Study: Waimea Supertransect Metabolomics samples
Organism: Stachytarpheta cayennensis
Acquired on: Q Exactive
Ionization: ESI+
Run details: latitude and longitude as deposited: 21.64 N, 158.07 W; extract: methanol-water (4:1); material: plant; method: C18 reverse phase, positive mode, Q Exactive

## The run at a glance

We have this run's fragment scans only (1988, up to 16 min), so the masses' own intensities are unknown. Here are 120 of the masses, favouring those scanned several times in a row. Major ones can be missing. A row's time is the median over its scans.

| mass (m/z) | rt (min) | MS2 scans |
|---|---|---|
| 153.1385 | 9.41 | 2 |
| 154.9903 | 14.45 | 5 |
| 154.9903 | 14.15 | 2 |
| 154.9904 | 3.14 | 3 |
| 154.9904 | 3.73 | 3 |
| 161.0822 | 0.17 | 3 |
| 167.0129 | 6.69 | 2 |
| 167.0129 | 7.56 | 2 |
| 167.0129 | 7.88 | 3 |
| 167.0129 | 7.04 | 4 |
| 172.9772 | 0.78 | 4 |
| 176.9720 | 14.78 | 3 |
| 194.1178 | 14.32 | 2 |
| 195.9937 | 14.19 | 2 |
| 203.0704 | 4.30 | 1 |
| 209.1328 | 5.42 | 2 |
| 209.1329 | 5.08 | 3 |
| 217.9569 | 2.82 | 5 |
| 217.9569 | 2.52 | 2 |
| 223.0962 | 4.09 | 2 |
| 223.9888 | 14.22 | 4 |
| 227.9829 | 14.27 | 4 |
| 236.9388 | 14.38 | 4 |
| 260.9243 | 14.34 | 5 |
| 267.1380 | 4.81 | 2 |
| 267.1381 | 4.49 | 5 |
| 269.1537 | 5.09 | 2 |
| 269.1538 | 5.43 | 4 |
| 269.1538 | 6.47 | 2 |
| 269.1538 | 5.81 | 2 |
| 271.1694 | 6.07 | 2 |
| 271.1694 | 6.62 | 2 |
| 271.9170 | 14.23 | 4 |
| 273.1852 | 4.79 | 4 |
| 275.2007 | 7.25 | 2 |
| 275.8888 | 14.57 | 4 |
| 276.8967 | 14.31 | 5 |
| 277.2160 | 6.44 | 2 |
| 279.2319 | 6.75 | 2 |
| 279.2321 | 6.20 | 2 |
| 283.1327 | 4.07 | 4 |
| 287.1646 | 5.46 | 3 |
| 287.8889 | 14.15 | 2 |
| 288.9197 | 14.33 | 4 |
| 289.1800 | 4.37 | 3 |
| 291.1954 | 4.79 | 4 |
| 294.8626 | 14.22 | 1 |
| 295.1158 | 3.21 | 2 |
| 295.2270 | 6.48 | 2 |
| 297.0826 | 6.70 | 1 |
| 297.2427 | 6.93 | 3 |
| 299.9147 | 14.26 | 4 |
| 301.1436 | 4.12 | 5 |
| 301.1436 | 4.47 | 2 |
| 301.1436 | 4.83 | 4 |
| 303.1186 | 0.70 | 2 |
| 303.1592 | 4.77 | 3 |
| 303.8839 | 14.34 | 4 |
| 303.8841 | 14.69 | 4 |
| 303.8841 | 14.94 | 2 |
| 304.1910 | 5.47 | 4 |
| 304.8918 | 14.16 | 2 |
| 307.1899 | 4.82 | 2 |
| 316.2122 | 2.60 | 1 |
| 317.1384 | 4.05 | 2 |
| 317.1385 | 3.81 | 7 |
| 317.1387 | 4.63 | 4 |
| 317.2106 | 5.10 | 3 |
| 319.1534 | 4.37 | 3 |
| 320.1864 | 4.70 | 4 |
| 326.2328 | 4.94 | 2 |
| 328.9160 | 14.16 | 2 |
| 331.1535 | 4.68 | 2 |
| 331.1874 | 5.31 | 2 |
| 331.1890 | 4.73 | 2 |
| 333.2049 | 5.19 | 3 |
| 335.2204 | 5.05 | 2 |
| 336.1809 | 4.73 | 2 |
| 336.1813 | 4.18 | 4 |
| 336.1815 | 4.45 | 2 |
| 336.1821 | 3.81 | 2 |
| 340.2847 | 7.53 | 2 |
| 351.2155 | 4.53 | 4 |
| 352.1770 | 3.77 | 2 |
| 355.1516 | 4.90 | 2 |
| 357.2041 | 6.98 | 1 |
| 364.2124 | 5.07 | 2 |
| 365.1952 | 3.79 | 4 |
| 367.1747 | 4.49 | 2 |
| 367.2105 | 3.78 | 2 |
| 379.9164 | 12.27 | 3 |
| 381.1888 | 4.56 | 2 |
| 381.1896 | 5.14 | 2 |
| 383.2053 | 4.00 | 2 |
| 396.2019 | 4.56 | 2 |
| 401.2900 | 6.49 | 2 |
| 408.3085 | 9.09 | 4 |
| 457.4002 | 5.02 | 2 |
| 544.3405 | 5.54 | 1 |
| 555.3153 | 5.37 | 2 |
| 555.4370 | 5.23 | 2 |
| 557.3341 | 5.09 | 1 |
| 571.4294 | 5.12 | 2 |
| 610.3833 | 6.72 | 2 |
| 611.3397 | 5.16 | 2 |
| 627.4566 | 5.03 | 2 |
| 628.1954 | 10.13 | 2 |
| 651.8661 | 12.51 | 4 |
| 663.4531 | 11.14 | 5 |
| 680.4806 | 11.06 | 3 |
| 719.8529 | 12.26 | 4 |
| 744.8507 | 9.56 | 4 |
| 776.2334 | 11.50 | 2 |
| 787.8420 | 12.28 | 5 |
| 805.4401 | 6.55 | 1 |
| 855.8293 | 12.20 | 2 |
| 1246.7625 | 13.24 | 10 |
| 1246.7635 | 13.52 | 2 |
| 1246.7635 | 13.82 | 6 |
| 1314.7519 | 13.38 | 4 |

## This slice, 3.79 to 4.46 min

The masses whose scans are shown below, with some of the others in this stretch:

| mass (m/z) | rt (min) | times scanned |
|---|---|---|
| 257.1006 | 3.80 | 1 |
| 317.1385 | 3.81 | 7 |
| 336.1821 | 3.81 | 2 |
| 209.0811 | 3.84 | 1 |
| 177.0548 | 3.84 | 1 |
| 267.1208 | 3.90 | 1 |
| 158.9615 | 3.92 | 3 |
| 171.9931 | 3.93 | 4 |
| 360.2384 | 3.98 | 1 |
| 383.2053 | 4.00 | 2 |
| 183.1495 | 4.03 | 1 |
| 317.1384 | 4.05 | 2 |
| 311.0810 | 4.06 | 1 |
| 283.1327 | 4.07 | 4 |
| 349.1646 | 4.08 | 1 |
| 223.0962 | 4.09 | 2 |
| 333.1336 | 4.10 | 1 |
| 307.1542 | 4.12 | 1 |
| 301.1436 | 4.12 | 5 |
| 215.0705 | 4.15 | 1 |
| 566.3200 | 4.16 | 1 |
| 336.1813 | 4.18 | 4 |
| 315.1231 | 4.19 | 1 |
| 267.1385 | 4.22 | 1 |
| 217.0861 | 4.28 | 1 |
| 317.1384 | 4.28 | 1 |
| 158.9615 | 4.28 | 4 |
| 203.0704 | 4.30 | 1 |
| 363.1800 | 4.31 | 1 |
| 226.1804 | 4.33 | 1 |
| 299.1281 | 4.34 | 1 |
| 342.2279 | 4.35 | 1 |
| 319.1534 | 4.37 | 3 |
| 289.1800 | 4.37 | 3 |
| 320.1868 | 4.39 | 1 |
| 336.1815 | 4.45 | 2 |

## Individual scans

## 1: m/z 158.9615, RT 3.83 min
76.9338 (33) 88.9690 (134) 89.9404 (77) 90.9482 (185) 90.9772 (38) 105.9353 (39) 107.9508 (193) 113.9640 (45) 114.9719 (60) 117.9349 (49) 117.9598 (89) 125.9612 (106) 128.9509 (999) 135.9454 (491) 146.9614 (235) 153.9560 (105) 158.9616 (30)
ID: Likely salt cluster ion.

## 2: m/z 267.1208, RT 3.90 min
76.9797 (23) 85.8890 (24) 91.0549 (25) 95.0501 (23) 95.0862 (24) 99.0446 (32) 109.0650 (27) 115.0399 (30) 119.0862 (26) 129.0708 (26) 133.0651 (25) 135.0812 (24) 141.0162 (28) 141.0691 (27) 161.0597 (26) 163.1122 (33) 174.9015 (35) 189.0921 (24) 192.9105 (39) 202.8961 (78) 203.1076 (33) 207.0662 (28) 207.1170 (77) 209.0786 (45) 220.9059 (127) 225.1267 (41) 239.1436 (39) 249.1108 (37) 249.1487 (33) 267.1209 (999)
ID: Mass differences fit H2O to 249.1108. Best ion formula, uncertain: C12H20NaO5+. This spectrum alone may not be enough to confirm it.

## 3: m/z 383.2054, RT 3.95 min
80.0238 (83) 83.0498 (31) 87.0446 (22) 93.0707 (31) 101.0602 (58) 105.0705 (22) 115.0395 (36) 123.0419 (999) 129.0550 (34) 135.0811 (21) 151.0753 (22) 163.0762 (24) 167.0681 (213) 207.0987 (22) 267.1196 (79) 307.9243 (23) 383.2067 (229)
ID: Fragments with one fitting formula: 101.0602 C5H9O2+, 80.0238 C3H2N3+.

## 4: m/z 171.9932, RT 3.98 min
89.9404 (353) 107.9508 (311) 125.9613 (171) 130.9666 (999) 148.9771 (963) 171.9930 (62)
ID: Likely inorganic or metal-containing ion.

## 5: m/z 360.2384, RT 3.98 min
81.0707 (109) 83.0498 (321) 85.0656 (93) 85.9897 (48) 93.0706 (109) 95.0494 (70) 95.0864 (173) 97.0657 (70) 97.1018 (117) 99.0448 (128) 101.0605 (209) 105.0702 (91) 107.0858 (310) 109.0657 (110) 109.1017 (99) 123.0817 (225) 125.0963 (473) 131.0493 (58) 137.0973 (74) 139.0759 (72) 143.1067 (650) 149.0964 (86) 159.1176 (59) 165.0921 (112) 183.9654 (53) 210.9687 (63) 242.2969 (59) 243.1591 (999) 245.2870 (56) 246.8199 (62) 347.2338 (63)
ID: Assigned ions: 243.1591 C13H23O4+, 143.1067 C8H15O2+. Ion C18H34NO6+, likely [M+NH4]+ of C18H30O6; structure open.

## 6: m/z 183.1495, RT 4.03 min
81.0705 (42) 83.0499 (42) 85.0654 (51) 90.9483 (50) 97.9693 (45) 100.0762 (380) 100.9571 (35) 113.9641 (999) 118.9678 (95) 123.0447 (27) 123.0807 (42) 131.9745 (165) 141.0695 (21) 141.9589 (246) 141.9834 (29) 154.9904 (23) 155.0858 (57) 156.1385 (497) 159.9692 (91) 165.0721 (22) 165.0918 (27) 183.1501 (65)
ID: Mass differences fit HCN to 156.1385. Ion C10H19N2O+, likely [M+H]+ of C10H18N2O; structure open. Much of the strong signal is not assigned to this ion.

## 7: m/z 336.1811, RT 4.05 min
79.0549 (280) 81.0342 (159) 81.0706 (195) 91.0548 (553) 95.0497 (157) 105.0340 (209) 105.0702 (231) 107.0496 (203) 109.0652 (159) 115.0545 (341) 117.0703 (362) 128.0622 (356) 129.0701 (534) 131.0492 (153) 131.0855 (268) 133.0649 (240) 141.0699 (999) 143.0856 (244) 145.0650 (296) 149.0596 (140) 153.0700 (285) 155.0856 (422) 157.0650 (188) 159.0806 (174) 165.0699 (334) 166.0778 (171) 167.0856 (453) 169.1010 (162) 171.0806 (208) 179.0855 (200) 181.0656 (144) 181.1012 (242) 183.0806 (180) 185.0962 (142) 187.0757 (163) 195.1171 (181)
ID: Assigned product ions: 167.0856 C13H11+, 141.0699 C11H9+, 129.0701 C10H9+, 91.0548 C7H7+. Ion C18H26NO5+, likely [M+NH4]+ of C18H22O5; structure open.

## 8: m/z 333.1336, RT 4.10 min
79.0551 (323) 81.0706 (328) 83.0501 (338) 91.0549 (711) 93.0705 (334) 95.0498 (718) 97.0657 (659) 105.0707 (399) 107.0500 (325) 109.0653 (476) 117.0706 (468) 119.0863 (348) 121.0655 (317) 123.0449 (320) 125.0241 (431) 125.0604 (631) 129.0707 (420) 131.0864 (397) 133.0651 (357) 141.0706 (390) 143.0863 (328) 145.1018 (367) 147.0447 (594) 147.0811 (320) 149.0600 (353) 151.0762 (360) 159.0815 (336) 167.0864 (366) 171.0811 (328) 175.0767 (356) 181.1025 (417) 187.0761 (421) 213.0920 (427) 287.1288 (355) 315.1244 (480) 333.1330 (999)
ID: Fragment formulas: 97.0657 C6H9O+, 95.0498 C6H7O+, 91.0549 C7H7+. The ion is C18H21O6+.

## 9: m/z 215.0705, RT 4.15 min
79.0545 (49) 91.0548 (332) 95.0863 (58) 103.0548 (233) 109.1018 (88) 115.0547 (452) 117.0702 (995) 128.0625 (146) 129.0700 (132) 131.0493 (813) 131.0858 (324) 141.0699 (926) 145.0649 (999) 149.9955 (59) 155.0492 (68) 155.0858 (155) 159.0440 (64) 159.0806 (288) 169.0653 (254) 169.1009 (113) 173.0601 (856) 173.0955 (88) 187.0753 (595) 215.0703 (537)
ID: The ion is C13H11O3+.

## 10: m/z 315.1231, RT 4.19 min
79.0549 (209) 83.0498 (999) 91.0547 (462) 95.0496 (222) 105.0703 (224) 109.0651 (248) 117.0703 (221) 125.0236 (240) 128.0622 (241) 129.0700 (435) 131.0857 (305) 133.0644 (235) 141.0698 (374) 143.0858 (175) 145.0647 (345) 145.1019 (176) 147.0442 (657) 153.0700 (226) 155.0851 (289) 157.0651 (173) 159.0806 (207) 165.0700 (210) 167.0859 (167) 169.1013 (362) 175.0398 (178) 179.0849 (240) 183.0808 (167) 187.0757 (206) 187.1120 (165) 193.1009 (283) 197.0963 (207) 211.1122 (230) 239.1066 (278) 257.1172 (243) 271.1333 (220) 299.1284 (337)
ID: Best ion formula, uncertain: C18H19O5+.

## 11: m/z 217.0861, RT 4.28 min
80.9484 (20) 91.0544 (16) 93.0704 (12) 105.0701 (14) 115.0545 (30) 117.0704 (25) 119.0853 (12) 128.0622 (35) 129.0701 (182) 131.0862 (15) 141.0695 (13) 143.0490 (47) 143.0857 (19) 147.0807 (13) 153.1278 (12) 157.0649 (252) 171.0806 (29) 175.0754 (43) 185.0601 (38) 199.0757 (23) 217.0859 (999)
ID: The ion is C13H13O3+.

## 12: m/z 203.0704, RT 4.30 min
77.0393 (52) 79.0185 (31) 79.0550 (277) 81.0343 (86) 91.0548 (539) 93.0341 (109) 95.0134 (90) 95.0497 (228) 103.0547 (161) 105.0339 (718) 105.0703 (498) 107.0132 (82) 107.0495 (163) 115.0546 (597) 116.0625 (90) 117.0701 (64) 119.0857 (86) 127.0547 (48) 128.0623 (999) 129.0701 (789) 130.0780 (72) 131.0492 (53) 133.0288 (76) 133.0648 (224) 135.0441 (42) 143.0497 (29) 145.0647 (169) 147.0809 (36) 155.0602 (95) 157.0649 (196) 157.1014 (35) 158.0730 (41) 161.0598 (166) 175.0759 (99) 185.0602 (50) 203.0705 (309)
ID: The ion is C12H11O3+.

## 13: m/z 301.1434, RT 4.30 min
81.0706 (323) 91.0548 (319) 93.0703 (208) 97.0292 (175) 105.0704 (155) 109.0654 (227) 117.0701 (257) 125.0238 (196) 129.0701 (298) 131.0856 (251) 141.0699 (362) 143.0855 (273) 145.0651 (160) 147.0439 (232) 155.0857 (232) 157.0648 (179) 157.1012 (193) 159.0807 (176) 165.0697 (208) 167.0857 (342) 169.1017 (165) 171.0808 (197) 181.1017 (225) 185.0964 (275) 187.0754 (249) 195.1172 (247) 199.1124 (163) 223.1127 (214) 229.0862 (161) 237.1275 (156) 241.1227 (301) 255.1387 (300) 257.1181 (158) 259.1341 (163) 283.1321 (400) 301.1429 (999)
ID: Mass differences fit CH2O2 to 255.1387, C2H4O2 to 241.1227, C5H8O4 to 169.1017, C6H10O4 to 155.0857. Assigned product ions: 167.0857 C13H11+, 141.0699 C11H9+, 81.0706 C6H9+. The ion is C18H21O4+.

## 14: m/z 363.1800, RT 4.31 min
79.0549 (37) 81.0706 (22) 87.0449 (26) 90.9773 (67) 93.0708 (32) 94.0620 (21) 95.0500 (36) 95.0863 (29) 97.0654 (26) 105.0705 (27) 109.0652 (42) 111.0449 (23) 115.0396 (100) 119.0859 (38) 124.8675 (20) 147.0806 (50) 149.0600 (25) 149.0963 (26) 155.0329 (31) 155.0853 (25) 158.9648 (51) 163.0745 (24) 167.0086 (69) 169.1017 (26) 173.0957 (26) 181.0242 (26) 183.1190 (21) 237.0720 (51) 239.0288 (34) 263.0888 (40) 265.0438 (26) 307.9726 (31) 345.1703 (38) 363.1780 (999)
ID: Mass differences fit H2O to 345.1703. Fragments with one fitting formula: 119.0859 C9H11+, 115.0396 C5H7O3+, 95.0500 C6H7O+, 93.0708 C7H9+, 79.0549 C6H7+.

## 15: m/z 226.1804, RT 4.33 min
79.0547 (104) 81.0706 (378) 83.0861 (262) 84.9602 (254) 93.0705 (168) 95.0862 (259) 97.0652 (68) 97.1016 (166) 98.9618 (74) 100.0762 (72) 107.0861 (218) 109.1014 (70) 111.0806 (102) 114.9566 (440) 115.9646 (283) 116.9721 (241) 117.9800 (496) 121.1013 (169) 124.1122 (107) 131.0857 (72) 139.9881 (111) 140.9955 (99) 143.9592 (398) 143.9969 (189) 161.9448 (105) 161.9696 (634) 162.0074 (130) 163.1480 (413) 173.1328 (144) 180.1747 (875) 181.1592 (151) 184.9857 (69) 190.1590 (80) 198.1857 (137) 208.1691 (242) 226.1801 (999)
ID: Mass differences fit CO to 198.1857, CH3NO to 181.1592, CH2O2 to 180.1747. Best ion formula, uncertain: C13H24NO2+.
Possible structures for C13H25NO3 [M+H-H2O]+ (probability):
  13-amino-13-oxotridecanoic acid, NC(=O)CCCCCCCCCCCC(=O)O (in silico): 0.11
  not listed: 0.89

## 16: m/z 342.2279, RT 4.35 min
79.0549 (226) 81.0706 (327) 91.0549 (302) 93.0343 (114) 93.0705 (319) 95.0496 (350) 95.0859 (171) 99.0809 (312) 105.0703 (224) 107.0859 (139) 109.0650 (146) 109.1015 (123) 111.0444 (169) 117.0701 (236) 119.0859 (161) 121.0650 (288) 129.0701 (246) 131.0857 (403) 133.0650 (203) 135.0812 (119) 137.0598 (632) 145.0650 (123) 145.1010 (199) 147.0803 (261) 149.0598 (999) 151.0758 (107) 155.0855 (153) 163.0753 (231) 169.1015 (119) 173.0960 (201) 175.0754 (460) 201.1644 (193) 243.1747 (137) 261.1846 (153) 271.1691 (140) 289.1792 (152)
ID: Ion C18H32NO5+, likely [M+NH4]+ of C18H28O5; structure open.

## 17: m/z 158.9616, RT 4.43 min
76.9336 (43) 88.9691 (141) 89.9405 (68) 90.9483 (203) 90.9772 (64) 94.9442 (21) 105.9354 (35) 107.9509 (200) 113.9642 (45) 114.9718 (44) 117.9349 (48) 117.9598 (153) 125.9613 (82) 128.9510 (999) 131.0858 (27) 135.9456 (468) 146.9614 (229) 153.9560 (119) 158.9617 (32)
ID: Likely salt cluster ion.

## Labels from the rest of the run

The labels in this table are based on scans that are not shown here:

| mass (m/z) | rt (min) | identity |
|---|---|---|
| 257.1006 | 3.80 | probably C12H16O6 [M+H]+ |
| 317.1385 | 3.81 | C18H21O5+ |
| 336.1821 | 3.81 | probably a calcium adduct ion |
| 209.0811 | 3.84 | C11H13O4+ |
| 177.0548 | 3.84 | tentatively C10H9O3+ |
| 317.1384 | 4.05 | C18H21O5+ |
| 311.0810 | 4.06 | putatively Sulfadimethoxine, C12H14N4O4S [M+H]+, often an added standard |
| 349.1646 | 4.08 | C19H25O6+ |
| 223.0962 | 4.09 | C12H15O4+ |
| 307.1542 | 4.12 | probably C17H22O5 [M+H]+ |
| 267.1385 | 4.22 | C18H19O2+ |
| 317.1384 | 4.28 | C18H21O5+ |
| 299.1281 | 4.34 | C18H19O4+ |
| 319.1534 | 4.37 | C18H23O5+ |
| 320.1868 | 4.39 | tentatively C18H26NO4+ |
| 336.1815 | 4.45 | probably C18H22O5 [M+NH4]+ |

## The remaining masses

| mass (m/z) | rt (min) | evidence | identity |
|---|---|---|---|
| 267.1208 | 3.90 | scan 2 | tentatively C12H20NaO5+ |
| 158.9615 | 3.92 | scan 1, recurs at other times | probably a salt cluster ion (perhaps background, or a peak's tail) |
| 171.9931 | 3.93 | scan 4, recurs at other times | probably an inorganic or metal-containing ion (perhaps background, or a peak's tail) |
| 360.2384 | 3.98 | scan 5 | probably C18H30O6 [M+NH4]+ |
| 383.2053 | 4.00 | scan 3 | unknown |
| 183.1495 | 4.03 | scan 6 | probably C10H18N2O [M+H]+ (the spectrum may be mixed) |
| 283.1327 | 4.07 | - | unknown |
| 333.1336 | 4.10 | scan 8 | C18H21O6+ |
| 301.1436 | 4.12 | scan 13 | C18H21O4+ |
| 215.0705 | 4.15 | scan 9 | C13H11O3+ |
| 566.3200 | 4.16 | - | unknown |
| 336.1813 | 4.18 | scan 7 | probably C18H22O5 [M+NH4]+ |
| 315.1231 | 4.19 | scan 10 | tentatively C18H19O5+ |
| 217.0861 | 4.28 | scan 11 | C13H13O3+ |
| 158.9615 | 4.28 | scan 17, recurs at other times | probably a salt cluster ion (perhaps background, or a peak's tail) |
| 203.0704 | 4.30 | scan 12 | C12H11O3+ |
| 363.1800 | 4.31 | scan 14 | unknown |
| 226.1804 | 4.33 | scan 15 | tentatively C13H24NO2+ |
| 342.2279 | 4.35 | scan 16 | probably C18H28O5 [M+NH4]+ |
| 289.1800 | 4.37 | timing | probably [M+H-2H2O]+ of the molecule that gives 342.2279 (C18H28O5) |

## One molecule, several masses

- At 4.35 min, 2 masses probably come from one molecule, C18H28O5: 342.2279 [M+NH4]+ and 289.1800 [M+H-2H2O]+.